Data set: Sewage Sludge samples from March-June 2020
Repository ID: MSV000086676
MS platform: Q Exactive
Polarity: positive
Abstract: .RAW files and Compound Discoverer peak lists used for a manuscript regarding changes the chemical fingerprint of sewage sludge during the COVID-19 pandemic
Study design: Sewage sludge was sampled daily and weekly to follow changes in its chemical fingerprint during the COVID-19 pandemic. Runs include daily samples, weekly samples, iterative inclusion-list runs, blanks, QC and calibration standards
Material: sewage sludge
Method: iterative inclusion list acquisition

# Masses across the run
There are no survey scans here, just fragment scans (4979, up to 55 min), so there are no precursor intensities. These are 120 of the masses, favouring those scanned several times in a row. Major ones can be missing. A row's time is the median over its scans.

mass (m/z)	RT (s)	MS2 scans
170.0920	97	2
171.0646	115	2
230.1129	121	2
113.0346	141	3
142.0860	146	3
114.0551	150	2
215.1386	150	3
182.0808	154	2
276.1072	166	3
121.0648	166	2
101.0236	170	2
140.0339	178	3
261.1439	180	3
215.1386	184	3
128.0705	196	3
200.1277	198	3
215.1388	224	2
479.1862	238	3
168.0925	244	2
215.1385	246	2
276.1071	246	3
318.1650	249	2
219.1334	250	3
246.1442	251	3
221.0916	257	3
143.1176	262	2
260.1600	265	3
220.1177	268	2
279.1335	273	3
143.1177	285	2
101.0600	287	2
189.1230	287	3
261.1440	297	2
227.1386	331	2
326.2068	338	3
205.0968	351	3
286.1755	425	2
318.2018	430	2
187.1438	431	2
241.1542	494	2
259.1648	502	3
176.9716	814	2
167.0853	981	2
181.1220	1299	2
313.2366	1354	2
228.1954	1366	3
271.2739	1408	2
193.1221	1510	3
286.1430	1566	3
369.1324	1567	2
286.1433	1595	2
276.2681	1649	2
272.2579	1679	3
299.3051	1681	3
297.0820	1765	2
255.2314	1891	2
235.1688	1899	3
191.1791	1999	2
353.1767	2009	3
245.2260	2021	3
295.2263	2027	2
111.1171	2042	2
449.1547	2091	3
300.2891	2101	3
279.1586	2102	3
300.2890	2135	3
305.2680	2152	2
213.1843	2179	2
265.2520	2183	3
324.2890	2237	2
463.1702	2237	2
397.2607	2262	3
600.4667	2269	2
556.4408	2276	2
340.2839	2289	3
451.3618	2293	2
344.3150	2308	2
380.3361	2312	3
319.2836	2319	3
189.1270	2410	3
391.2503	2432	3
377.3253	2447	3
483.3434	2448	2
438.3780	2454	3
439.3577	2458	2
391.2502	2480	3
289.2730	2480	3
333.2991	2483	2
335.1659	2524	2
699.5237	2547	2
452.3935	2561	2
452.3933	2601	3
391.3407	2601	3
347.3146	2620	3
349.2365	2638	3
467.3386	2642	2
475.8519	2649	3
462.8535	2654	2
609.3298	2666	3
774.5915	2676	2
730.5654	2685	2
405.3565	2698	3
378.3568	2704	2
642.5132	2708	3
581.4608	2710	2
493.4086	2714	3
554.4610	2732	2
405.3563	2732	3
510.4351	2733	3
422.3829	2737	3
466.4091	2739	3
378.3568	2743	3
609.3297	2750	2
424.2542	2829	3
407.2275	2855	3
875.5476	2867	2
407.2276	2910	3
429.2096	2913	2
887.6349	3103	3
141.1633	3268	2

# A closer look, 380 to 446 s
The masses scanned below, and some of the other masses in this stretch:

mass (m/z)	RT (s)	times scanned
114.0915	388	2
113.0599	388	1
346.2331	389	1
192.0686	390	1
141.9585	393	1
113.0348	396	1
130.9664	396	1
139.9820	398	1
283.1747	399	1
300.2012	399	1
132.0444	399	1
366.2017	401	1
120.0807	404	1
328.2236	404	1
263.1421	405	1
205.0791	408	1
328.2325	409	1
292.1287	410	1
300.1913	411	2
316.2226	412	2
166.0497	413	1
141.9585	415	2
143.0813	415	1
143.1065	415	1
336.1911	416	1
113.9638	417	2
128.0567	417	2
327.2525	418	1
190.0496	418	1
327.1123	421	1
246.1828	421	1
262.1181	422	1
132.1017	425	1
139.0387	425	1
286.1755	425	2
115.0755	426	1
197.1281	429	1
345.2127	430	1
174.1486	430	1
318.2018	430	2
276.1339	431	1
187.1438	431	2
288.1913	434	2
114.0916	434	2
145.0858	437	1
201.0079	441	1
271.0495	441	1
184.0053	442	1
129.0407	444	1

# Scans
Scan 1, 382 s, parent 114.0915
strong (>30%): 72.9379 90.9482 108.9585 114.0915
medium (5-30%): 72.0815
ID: Best ion formula, uncertain: C6H12NO+. Some main peaks are unassigned, so the spectrum may be mixed.

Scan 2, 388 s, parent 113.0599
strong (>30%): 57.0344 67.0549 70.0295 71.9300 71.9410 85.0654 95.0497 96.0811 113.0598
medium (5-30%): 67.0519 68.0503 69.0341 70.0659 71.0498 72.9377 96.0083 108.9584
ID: The ion at 57.0344 would be the monomer if this is a proton-bound dimer. Losses from the precursor: H2O to 95.0497, CO to 85.0654, C2H2O to 71.0498, CH2O2 to 67.0549. By mass alone: 95.0497 C6H7O+, 85.0654 C5H9O+, 69.0341 C4H5O+. Formula: undetermined. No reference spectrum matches.

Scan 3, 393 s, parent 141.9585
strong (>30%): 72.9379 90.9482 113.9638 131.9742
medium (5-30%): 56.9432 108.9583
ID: Likely inorganic or metal-containing ion. (p = 0.80)

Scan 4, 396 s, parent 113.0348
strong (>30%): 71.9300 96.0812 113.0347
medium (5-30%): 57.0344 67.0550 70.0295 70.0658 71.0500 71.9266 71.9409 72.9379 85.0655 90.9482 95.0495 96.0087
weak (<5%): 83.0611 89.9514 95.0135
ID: Best ion formula, uncertain: C4H5N2O2+.

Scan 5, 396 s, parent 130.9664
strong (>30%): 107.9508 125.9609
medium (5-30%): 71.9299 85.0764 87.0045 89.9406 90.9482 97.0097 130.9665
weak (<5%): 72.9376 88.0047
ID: Likely inorganic or metal-containing ion. (p = 0.80)

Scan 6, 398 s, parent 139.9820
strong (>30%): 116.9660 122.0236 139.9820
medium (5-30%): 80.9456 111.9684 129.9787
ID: Likely inorganic or metal-containing ion. (p = 0.65)

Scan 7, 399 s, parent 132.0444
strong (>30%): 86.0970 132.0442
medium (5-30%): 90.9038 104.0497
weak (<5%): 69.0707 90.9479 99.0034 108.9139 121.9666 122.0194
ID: Losses from the precursor: CO to 104.0497. By mass alone: 104.0497 C7H6N+. Formula: undetermined. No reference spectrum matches.

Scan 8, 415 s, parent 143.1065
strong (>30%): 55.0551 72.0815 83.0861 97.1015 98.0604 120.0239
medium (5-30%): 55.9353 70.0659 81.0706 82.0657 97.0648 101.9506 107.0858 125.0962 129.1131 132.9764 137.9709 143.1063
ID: Losses from the precursor: H2O to 125.0962, 2 H2O to 107.0858, CH2O2 to 97.1015, C2H4O2 to 83.0861. By mass alone: 125.0962 C8H13O+, 98.0604 C5H8NO+, 97.1015 C7H13+, 97.0648 C6H9O+, 83.0861 C6H11+, 82.0657 C5H8N+. Formula: undetermined. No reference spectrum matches.

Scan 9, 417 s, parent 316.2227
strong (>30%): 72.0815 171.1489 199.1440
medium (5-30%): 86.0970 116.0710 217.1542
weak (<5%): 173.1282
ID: [M+H]+ of C15H29N3O4; probably CC(C)C(N)C(=O)NC(C(=O)NC(C(=O)O)C(C)C)C(C)C or a near isomer. (p = 0.71). Class: Polypeptides.
Assigned peaks:
- 72.0815 C4H10N+
- 86.0970 C5H12N+
- 116.0710 C5H10NO2+
- 171.1489 C9H19N2O+
- 173.1282 C8H17N2O2+
- 199.1440 C10H19N2O2+

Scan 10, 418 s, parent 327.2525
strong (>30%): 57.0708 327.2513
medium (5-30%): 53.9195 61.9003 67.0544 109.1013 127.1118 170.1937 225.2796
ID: Best ion formula, uncertain: C19H35O4+.
Assigned peaks:
- 57.0708 C4H9+
- 67.0544 C5H7+
- 109.1013 C8H13+
- 127.1118 C8H15O+
- 327.2513 C19H35O4+ (precursor)

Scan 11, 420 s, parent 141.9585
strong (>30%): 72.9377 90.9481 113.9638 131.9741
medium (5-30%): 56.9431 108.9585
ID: Likely inorganic or metal-containing ion. (p = 0.80)

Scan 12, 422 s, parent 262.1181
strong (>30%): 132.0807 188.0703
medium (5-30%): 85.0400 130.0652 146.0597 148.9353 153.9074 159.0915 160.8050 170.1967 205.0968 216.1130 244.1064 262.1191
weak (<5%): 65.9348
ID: Tentatively Glycyl-tryptophan, NCC(=O)NC(Cc1c[nH]c2ccccc12)C(=O)O or a related isomer (C13H15N3O3, [M+H]+). (p = 0.66). Class: Carboxylic acids and derivatives.
Assigned peaks:
- 85.0400 C3H5N2O+
- 130.0652 C9H8N+
- 132.0807 C9H10N+
- 146.0597 C9H8NO+
- 159.0915 C10H11N2+
- 188.0703 C11H10NO2+
- 205.0968 C11H13N2O2+
- 216.1130 C12H14N3O+
- 262.1191 C13H16N3O3+ (precursor)

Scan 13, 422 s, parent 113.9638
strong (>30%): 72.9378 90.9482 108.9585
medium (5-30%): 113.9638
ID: Reads as iron adduct ion (FeC2H4NO+). (p = 0.97)

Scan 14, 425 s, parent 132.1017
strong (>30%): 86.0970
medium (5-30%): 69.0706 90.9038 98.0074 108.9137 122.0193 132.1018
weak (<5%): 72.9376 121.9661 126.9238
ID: Tentatively Leucine, CC(C)CC(N)C(=O)O or a related isomer (C6H13NO2, [M+H]+). (p = 0.56). Class: Carboxylic acids and derivatives.
Assigned peaks:
- 69.0706 C5H9+
- 86.0970 C5H12N+
- 132.1018 C6H14NO2+ (precursor)

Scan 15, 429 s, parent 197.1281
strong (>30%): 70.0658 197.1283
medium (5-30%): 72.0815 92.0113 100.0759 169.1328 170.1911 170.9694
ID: Ion C10H17N2O2+, likely [M+H]+ of C10H16N2O2; structure open. (p = 0.86). Class: Carboxylic acids and derivatives.
Assigned peaks:
- 70.0658 C4H8N+
- 72.0815 C4H10N+
- 100.0759 C5H10NO+
- 197.1283 C10H17N2O2+ (precursor)
Structure candidates, most likely first:
- H-Pro-Val-OH, CC(C)C(NC(=O)C1CCCN1)C(=O)O as [M+H-H2O]+ (16%)
- CCCC1NC(=O)C2CCCN2C1=O as [M+H]+ (10%)
- none of these (74%)

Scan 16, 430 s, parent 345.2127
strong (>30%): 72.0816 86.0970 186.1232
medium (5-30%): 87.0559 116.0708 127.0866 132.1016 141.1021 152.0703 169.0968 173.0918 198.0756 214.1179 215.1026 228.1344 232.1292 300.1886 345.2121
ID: Ion C15H29N4O5+, likely [M+H]+ of C15H28N4O5; structure open. (p = 0.95).
Assigned peaks:
- 72.0816 C4H10N+
- 86.0970 C5H12N+
- 87.0559 C3H7N2O+
- 116.0708 C5H10NO2+
- 127.0866 C6H11N2O+
- 132.1016 C6H14NO2+
- 141.1021 C7H13N2O+
- 152.0703 C8H10NO2+
- 169.0968 C8H13N2O2+
- 173.0918 C7H13N2O3+
- 186.1232 C8H16N3O2+
- 198.0756 C7H10N4O3+•
- 215.1026 C9H15N2O4+
- 228.1344 C10H18N3O3+
- 232.1292 C9H18N3O4+
- 345.2121 C15H29N4O5+ (precursor)
Structure candidates for C15H28N4O5 [M+H]+, most likely first:
- Asn-Val-Ile, CCC(C)C(NC(=O)C(NC(=O)C(N)CC(N)=O)C(C)C)C(=O)O (11%)
- Asn-Val-Leu, CC(C)CC(NC(=O)C(NC(=O)C(N)CC(N)=O)C(C)C)C(=O)O (5%)
- none of these (84%)

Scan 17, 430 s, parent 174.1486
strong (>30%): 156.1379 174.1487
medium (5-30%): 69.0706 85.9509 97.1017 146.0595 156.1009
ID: Tentatively 9-aminononanoic acid, NCCCCCCCCC(=O)O (C9H19NO2, [M+H]+). (p = 0.64).
Assigned peaks:
- 69.0706 C5H9+
- 97.1017 C7H13+
- 156.1379 C9H18NO+
- 174.1487 C9H20NO2+ (precursor)
Structure candidates for C9H19NO2 [M+H]+, most likely first:
- 9-aminononanoic acid, NCCCCCCCCC(=O)O (64%)
- none of these (36%)

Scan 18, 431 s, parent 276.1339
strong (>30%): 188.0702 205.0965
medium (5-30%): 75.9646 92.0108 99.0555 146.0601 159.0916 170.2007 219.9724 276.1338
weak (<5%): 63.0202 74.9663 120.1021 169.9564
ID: Tentatively Alanyl-tryptophan, CC(N)C(=O)NC(Cc1c[nH]c2ccccc12)C(=O)O or a related isomer (C14H17N3O3, [M+H]+). (p = 0.69). Class: Carboxylic acids and derivatives. This scan alone may not settle the call.
Assigned peaks:
- 99.0555 C4H7N2O+
- 146.0601 C9H8NO+
- 159.0916 C10H11N2+
- 188.0702 C11H10NO2+
- 276.1338 C14H18N3O3+ (precursor)

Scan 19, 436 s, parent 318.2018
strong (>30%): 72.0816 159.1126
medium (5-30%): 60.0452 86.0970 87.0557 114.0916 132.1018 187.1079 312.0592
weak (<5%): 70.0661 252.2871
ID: Ion C14H28N3O5+, likely [M+H]+ of C14H27N3O5; structure open. (p = 1.00). Class: Carboxylic acids and derivatives.
Assigned peaks:
- 60.0452 C2H6NO+
- 70.0661 C4H8N+
- 72.0816 C4H10N+
- 86.0970 C5H12N+
- 87.0557 C3H7N2O+
- 114.0916 C6H12NO+
- 132.1018 C6H14NO2+
- 159.1126 C7H15N2O2+
- 187.1079 C8H15N2O3+
Structure candidates for C14H27N3O5 [M+H]+, most likely first:
- Ser-Val-Leu, CC(C)CC(NC(=O)C(NC(=O)C(N)CO)C(C)C)C(=O)O (15%)
- Ser-Val-Ile, CCC(C)C(NC(=O)C(NC(=O)C(N)CO)C(C)C)C(=O)O (12%)
- none of these (73%)

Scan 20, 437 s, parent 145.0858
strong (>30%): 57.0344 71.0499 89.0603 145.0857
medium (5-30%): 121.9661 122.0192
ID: Ion formula C7H13O3+; adduct and structure open. (p = 1.00).
Assigned peaks:
- 57.0344 C3H5O+
- 71.0499 C4H7O+
- 89.0603 C4H9O2+
- 145.0857 C7H13O3+ (precursor)

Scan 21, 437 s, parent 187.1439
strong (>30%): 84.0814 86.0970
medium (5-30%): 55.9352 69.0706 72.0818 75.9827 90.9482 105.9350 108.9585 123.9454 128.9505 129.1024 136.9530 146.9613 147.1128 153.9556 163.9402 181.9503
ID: Ion formula C9H19N2O2+; adduct and structure open. (p = 0.98).
Assigned peaks:
- 69.0706 C5H9+
- 72.0818 C4H10N+
- 84.0814 C5H10N+
- 86.0970 C5H12N+
- 129.1024 C6H13N2O+
- 147.1128 C6H15N2O2+
Structure candidates for C9H18N2O2 [M+H]+, most likely first:
- CC(=O)CC(=O)NCCCCCN (in silico) (13%)
- prop-2-enyl N-(5-aminopentyl)carbamate, C=CCOC(=O)NCCCCCN (3%)
- none of these (84%)

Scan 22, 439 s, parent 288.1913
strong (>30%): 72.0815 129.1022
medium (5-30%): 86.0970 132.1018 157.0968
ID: Ion C13H26N3O4+, likely [M+H]+ of C13H25N3O4; structure open. (p = 1.00). Class: Carboxylic acids and derivatives.
Assigned peaks:
- 72.0815 C4H10N+
- 86.0970 C5H12N+
- 129.1022 C6H13N2O+
- 132.1018 C6H14NO2+
- 157.0968 C7H13N2O2+
Structure candidates for C13H25N3O4 [M+H]+, most likely first:
- Gly-Val-Leu, CC(C)CC(NC(=O)C(NC(=O)CN)C(C)C)C(=O)O (32%)
- Gly-Val-Ile, CCC(C)C(NC(=O)C(NC(=O)CN)C(C)C)C(=O)O (7%)
- none of these (61%)

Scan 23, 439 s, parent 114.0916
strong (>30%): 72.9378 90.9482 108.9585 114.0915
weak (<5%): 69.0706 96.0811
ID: Best ion formula, uncertain: C6H12NO+. Some main peaks are unassigned, so the spectrum may be mixed.

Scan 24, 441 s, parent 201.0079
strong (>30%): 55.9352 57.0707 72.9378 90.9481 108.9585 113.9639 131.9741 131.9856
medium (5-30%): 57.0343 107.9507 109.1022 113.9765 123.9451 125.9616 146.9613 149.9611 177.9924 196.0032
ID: Likely inorganic or metal-containing ion. (p = 0.80)

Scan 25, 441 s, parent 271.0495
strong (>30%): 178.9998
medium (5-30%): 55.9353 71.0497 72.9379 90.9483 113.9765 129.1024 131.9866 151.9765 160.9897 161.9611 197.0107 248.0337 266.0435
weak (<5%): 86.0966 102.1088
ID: Reads as iron adduct ion (FeC10H17NO4+). (p = 0.86)

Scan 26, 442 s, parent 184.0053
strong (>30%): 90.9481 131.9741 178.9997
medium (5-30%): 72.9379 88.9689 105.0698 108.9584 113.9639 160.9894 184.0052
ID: Likely inorganic or metal-containing ion. (p = 0.80)

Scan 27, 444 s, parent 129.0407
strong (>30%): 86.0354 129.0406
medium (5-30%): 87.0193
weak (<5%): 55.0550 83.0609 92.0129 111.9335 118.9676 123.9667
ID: Tentatively Terbuthylazine-TP MT24 (LM1), Nc1nc(O)nc(O)n1 or a related isomer (C3H4N4O2, [M+H]+). (p = 0.62).
Assigned peaks:
- 87.0193 C2H3N2O2+
- 129.0406 C3H5N4O2+ (precursor)
Structure candidates for C3H4N4O2 [M+H]+, most likely first:
- Terbuthylazine-TP MT24 (LM1), Nc1nc(O)nc(O)n1 (26%)
- N=c1nc(O)ncn1O (in silico) (3%)
- none of these (71%)

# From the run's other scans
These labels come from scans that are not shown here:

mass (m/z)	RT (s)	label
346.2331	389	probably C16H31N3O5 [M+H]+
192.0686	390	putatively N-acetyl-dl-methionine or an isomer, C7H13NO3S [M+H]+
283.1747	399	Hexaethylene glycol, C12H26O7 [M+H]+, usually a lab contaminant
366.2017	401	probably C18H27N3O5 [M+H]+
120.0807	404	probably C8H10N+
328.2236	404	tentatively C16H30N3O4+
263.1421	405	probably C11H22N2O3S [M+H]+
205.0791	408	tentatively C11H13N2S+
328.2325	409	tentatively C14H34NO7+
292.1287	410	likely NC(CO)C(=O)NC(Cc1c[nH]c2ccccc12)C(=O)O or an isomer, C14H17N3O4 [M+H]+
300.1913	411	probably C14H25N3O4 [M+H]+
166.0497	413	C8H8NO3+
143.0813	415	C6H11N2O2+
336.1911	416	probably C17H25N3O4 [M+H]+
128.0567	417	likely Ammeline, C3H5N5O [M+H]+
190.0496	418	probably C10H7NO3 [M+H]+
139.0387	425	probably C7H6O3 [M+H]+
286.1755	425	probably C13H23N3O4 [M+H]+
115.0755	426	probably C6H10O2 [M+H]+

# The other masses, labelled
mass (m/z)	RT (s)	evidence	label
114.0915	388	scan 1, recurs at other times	tentatively C6H12NO+ (the spectrum may be mixed) (perhaps background, or a peak's tail)
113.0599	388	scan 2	unknown
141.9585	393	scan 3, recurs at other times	probably an inorganic or metal-containing ion (perhaps background, or a peak's tail)
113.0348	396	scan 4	tentatively C4H5N2O2+
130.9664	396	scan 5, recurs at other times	probably an inorganic or metal-containing ion (perhaps background, or a peak's tail)
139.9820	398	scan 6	probably an inorganic or metal-containing ion
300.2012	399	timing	probably [M+NH4]+ of the molecule that gives 283.1747 (Hexaethylene glycol), usually a lab contaminant
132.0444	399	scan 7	unknown
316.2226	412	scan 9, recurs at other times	likely CC(C)C(N)C(=O)NC(C(=O)NC(C(=O)O)C(C)C)C(C)C or an isomer, C15H29N3O4 [M+H]+ (perhaps background, or a peak's tail)
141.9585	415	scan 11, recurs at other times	probably an inorganic or metal-containing ion (perhaps background, or a peak's tail)
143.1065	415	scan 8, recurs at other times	unknown (perhaps background, or a peak's tail)
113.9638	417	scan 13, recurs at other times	probably an iron adduct ion (perhaps background, or a peak's tail)
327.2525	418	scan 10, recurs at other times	tentatively C19H35O4+ (perhaps background, or a peak's tail)
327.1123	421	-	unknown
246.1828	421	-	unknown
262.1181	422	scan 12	tentatively Glycyl-tryptophan or an isomer, C13H15N3O3 [M+H]+
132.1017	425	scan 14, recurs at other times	tentatively Leucine or an isomer, C6H13NO2 [M+H]+ (perhaps background, or a peak's tail)
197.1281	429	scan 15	probably C10H16N2O2 [M+H]+
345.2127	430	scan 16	probably C15H28N4O5 [M+H]+
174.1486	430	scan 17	tentatively 9-aminononanoic acid, C9H19NO2 [M+H]+
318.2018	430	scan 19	probably C14H27N3O5 [M+H]+
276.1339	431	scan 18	tentatively Alanyl-tryptophan or an isomer, C14H17N3O3 [M+H]+
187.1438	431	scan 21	C9H19N2O2+
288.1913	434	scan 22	probably C13H25N3O4 [M+H]+
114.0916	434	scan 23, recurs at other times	tentatively C6H12NO+ (the spectrum may be mixed) (perhaps background, or a peak's tail)
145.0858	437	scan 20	C7H13O3+
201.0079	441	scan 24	probably an inorganic or metal-containing ion
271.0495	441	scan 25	probably an iron adduct ion
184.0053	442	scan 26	probably an inorganic or metal-containing ion
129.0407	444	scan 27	tentatively Terbuthylazine-TP MT24 (LM1) or an isomer, C3H4N4O2 [M+H]+

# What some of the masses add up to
- At 399 s, 2 masses probably come from one molecule, Hexaethylene glycol (C12H26O7), usually a lab contaminant: 283.1747 [M+H]+ and 300.2012 [M+NH4]+.